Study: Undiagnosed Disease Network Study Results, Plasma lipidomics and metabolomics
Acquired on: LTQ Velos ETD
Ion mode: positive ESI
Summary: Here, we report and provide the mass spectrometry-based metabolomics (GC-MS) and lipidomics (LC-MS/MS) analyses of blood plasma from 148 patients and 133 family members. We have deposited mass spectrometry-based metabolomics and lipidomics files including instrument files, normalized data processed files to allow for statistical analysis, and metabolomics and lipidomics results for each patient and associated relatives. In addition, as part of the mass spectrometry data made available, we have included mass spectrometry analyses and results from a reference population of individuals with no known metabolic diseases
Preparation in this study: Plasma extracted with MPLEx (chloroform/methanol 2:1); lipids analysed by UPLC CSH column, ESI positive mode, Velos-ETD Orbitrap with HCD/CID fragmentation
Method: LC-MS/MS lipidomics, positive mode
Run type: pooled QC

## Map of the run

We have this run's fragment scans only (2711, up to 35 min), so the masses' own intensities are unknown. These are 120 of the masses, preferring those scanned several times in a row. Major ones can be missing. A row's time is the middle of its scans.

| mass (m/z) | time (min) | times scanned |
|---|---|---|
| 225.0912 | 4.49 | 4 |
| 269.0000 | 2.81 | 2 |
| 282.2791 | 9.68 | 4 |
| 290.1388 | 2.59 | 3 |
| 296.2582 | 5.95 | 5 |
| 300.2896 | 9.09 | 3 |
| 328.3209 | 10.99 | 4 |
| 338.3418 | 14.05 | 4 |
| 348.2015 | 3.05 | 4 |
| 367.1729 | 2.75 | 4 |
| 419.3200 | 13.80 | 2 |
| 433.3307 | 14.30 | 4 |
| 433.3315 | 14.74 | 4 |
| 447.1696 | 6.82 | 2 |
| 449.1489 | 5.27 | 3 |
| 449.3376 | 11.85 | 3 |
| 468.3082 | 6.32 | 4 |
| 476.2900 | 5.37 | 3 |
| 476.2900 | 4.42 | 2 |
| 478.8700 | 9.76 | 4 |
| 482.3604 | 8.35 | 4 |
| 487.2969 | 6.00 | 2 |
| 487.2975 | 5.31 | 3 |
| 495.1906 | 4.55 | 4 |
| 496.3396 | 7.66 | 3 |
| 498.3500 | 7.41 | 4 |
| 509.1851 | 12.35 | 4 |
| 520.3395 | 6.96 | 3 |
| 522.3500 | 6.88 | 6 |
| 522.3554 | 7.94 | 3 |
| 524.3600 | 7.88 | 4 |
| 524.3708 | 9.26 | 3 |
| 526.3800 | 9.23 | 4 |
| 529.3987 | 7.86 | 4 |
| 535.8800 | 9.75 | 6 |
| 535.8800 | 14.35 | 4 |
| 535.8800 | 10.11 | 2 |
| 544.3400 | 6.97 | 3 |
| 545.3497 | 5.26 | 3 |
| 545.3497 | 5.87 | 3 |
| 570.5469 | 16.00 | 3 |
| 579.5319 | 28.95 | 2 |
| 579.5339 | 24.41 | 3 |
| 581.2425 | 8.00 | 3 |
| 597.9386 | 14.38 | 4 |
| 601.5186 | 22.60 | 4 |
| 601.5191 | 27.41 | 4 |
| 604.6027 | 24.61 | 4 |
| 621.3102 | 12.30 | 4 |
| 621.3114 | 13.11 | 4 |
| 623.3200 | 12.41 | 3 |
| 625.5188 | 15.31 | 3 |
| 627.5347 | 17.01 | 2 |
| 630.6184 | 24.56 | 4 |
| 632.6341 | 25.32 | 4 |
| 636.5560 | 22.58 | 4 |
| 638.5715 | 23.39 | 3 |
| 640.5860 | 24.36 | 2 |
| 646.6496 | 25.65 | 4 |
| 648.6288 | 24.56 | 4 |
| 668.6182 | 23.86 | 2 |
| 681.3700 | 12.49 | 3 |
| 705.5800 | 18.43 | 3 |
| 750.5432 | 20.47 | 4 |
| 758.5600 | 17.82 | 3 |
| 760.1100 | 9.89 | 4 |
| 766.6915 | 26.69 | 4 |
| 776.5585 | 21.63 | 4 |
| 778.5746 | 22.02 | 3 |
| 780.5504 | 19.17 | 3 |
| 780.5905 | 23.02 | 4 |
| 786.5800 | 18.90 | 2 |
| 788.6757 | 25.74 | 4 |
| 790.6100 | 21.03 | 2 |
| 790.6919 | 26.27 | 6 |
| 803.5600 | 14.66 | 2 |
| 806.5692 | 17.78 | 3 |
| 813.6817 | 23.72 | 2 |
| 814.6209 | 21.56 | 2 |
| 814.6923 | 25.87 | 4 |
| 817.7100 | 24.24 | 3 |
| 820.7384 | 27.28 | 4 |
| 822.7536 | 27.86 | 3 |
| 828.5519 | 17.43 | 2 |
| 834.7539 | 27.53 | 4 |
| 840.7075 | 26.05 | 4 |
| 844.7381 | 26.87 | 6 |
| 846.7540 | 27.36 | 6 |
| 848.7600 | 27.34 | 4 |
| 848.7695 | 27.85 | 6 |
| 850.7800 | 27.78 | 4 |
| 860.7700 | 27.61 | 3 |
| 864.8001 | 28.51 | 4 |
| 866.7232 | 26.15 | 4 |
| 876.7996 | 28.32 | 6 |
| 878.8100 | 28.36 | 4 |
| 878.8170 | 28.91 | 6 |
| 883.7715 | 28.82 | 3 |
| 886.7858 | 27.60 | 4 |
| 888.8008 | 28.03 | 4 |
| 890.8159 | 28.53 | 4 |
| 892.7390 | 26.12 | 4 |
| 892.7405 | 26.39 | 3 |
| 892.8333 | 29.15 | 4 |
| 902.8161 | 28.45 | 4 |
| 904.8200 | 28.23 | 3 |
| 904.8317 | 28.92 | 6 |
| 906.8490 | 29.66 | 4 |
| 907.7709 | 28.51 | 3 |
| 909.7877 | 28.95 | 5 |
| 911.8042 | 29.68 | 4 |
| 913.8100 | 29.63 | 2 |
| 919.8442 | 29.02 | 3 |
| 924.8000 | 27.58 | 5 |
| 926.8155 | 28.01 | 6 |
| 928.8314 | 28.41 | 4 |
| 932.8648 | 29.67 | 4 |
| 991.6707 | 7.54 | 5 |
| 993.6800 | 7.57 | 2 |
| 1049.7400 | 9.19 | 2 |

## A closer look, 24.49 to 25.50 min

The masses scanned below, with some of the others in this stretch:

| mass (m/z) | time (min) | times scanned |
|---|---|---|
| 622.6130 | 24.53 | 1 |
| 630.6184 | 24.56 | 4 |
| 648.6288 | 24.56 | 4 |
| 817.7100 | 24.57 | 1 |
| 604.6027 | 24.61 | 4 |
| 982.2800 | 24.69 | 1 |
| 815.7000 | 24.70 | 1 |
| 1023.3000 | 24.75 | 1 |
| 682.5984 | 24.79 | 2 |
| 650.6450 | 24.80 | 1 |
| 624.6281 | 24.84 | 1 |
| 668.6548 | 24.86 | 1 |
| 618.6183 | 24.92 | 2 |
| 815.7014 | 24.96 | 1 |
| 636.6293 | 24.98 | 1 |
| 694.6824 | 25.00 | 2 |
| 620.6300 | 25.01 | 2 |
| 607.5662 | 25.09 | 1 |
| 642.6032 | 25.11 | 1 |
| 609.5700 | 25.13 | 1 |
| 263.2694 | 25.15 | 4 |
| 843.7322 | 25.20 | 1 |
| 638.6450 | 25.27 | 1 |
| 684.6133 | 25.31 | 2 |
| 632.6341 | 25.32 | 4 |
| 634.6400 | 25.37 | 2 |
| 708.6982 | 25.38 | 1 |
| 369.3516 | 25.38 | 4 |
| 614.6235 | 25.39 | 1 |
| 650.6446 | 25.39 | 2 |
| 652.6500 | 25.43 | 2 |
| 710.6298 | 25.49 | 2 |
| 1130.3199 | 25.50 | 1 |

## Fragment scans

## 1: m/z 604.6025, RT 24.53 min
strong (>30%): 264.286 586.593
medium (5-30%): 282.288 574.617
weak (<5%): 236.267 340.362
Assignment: Probably Cer 40:1;O2, C40H79NO3, as [M+H-H2O]+. A better scan would help confirm this. Confidence 0.81.
Assigned peaks:
  586.593 = C40H76NO+ (loss of H2O)

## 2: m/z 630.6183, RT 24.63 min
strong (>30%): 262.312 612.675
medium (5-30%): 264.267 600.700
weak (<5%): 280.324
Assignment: Tentative composition C42H80NO2+. A better scan would help confirm this. Some main peaks are unassigned, so the spectrum may be mixed.

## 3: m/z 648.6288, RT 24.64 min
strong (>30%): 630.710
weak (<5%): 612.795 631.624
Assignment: Tentative composition C42H82NO3+. Some main peaks are unassigned, so the spectrum may be mixed.

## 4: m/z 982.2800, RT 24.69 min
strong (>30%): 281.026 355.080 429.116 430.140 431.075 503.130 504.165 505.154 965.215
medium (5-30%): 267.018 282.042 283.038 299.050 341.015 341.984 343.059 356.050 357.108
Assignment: Tentative composition C43H52NO25+. A better scan would help confirm this. Confidence 0.75.
Assigned peaks:
  505.154 = C21H29O14+
  504.165 = C28H26NO8+
  503.130 = C35H19O4+
  430.140 = C26H22O6+•
  343.059 = C21H11O5+
  341.015 = C13H9O11+

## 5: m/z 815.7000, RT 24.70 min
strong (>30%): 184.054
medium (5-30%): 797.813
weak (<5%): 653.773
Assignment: Tentative composition C47H96N2O6P+. Some main peaks are unassigned, so the spectrum may be mixed.

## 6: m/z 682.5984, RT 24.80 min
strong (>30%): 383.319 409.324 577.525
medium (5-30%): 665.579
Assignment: Tentative composition C41H80NO6+. Some main peaks are unassigned, so the spectrum may be mixed.

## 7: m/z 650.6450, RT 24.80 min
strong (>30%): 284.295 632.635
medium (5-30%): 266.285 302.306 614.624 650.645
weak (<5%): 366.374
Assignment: The ion is C42H84NO3+. Confidence 1.00. Likely class: Sphingolipids.
Assigned peaks:
  650.645 = C42H84NO3+ precursor
  632.635 = C42H82NO2+ (loss of H2O)
  614.624 = C42H80NO+ (loss of 2 H2O)
  302.306 = C18H40NO2+
  284.295 = C18H38NO+
  266.285 = C18H36N+

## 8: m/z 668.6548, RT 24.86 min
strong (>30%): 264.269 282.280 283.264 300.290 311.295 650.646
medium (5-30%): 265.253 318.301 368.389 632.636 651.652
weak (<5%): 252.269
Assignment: Probably Cer 42:0;O3, C42H85NO4, as [M+H]+. Confidence 0.75.
Assigned peaks:
  650.646 = C42H84NO3+ (loss of H2O)
  632.636 = C42H82NO2+ (loss of 2 H2O)
  368.389 = C24H50NO+
  318.301 = C18H40NO3+
  311.295 = C20H39O2+
  300.290 = C18H38NO2+
  283.264 = C18H35O2+
  282.280 = C18H36NO+
  265.253 = C18H33O+
  264.269 = C18H34N+
  252.269 = C17H34N+

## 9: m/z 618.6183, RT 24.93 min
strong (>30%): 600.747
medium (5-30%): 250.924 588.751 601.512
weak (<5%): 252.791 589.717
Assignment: The ion is C41H80NO2+. A better scan would help confirm this. Some main peaks are unassigned, so the spectrum may be mixed.

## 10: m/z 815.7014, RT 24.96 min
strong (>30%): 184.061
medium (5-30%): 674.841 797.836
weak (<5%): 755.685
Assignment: Tentative composition C47H96N2O6P+.

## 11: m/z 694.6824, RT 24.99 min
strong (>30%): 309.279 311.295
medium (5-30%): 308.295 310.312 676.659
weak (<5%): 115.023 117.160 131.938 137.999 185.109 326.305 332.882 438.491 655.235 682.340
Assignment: Ranked ion formulas (unconfirmed): C43H88N3O3+, score 0.16.

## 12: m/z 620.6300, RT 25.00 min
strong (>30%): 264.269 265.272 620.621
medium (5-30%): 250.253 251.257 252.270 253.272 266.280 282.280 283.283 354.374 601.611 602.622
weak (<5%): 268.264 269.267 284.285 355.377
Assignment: Reads as inorganic or metal-containing ion. A better scan would help confirm this. Confidence 0.78.

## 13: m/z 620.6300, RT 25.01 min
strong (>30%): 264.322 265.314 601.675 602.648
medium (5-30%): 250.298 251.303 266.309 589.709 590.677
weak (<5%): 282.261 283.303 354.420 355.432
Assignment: Reads as inorganic or metal-containing ion. A better scan would help confirm this. Confidence 0.78.

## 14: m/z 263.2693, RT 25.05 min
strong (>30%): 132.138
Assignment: Tentative composition C14H35N2O2+. Confidence 0.74.
Assigned peaks:
  132.138 = C7H18NO+

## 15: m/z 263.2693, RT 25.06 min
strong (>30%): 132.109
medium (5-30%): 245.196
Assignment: Tentative composition C14H35N2O2+. A better scan would help confirm this. Some main peaks are unassigned, so the spectrum may be mixed.

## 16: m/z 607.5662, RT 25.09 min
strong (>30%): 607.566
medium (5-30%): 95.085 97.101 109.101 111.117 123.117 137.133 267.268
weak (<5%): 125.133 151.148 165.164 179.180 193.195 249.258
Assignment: The ion is C39H75O4+. Confidence 1.00.
Assigned peaks:
  607.566 = C39H75O4+ precursor
  267.268 = C18H35O+
  249.258 = C18H33+
  165.164 = C12H21+
  151.148 = C11H19+
  137.133 = C10H17+
  125.133 = C9H17+
  123.117 = C9H15+
  111.117 = C8H15+
  109.101 = C8H13+
  97.101 = C7H13+
  95.085 = C7H11+

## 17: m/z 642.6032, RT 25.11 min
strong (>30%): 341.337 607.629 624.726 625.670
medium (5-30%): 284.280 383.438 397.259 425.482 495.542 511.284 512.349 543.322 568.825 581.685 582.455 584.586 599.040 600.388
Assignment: Tentative composition C39H80NO5+. Some main peaks are unassigned, so the spectrum may be mixed.

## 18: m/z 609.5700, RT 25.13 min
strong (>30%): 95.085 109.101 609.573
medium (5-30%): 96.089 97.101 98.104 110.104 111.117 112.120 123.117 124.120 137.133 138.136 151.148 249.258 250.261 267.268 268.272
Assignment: Ranked ion formulas (unconfirmed): C41H73N2O+, score 0.13. Fragments with one fitting formula: 151.148 C11H19+, 137.133 C10H17+, 123.117 C9H15+, 111.117 C8H15+, 109.101 C8H13+, 97.101 C7H13+, 95.085 C7H11+.

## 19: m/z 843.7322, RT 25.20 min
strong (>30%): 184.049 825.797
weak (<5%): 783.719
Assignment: Tentative composition C49H100N2O6P+. A better scan would help confirm this.

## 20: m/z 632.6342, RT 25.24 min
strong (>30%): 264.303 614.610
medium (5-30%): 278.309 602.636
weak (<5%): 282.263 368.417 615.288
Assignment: The ion is C42H82NO2+. A better scan would help confirm this. Some main peaks are unassigned, so the spectrum may be mixed.

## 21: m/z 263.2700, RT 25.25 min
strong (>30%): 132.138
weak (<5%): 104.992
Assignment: Tentative composition C14H35N2O2+. Confidence 0.74.
Assigned peaks:
  132.138 = C7H18NO+

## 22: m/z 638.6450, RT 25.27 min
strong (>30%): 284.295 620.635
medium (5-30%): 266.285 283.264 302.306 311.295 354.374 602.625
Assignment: Probably Cer 41:0;O2, C41H83NO3, as [M+H]+. Confidence 0.81.
Assigned peaks:
  620.635 = C41H82NO2+ (loss of H2O)
  602.625 = C41H80NO+ (loss of 2 H2O)
  354.374 = C23H48NO+
  311.295 = C20H39O2+
  302.306 = C18H40NO2+
  284.295 = C18H38NO+
  283.264 = C18H35O2+
  266.285 = C18H36N+

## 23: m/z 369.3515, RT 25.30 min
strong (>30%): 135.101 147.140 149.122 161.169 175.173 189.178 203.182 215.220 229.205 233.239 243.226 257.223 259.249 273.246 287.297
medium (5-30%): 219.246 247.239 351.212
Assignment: The ion is C27H45+. A better scan would help confirm this. Some main peaks are unassigned, so the spectrum may be mixed.

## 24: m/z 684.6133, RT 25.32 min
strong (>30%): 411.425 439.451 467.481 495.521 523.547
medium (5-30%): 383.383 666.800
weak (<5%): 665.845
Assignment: C41H82NO6+; most likely C41H78O6 as [M+NH4]+. No structure assigned.

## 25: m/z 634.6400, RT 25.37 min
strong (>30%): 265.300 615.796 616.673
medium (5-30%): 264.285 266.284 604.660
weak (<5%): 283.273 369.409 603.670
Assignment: Tentative composition C42H82NO2+. What was isolated is the M+2 isotope of that ion.

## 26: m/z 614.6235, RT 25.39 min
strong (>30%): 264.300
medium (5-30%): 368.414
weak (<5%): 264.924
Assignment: The ion is C42H80NO+. A better scan would help confirm this. Some main peaks are unassigned, so the spectrum may be mixed.

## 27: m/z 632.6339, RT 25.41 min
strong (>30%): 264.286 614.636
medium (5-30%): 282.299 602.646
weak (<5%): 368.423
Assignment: The ion is C42H82NO2+. A better scan would help confirm this. Some main peaks are unassigned, so the spectrum may be mixed.

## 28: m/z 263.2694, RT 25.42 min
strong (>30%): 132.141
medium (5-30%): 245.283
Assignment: Tentative composition C14H35N2O2+. A better scan would help confirm this. Some main peaks are unassigned, so the spectrum may be mixed.

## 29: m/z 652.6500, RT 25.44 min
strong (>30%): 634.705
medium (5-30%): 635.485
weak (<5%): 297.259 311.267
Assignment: Tentative composition C42H84NO3+. What was isolated is the M+2 isotope of that ion.

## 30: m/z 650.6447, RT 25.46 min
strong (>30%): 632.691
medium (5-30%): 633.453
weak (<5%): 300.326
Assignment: The ion is C42H84NO3+. A better scan would help confirm this. Some main peaks are unassigned, so the spectrum may be mixed.

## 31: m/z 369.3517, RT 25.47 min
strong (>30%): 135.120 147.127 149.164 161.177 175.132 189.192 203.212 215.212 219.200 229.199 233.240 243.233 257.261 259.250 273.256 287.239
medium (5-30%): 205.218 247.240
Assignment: Tentative composition C27H45+. A better scan would help confirm this. Some main peaks are unassigned, so the spectrum may be mixed.

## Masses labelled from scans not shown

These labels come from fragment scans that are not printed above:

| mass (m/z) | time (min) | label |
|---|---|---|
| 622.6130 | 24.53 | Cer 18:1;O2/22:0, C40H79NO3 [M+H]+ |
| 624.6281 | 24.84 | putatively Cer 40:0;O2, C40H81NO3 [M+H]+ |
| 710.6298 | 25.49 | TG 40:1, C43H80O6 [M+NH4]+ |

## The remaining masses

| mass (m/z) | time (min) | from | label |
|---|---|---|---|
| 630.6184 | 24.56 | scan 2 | tentatively C42H80NO2+ (the spectrum may be mixed) |
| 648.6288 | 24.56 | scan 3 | tentatively C42H82NO3+ (the spectrum may be mixed) |
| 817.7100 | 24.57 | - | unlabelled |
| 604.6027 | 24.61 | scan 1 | likely Cer 40:1;O2, C40H79NO3 [M+H-H2O]+ |
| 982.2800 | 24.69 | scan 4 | tentatively C43H52NO25+ |
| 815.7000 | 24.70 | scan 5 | tentatively C47H96N2O6P+ (the spectrum may be mixed) |
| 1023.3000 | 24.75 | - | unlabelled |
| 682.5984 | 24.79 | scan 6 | tentatively C41H80NO6+ (the spectrum may be mixed) |
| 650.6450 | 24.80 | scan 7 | C42H84NO3+ |
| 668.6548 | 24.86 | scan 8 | likely Cer 42:0;O3, C42H85NO4 [M+H]+ |
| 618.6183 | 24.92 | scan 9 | probably C41H80NO2+ (the spectrum may be mixed) |
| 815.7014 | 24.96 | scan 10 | tentatively C47H96N2O6P+ |
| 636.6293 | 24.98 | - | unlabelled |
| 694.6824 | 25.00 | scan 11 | unlabelled |
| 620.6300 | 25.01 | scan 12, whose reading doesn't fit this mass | unlabelled |
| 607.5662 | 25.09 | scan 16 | C39H75O4+ |
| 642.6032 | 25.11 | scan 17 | tentatively C39H80NO5+ (the spectrum may be mixed) |
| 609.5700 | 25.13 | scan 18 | unlabelled |
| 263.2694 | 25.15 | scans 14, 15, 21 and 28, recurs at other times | tentatively C14H35N2O2+ (perhaps background, or a peak's tail) |
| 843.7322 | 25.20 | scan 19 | tentatively C49H100N2O6P+ |
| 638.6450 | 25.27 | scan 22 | likely Cer 41:0;O2, C41H83NO3 [M+H]+ |
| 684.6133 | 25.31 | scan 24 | probably C41H78O6 [M+NH4]+ |
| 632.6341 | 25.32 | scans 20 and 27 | probably C42H82NO2+ (the spectrum may be mixed) |
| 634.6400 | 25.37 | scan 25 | perhaps an isotope peak of C42H82NO2+ |
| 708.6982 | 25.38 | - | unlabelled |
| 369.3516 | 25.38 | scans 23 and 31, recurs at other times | probably C27H45+ (the spectrum may be mixed) (perhaps background, or a peak's tail) |
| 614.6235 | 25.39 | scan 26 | probably C42H80NO+ (the spectrum may be mixed) |
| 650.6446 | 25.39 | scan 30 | probably C42H84NO3+ (the spectrum may be mixed) |
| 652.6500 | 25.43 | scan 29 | perhaps an isotope peak of C42H84NO3+ |
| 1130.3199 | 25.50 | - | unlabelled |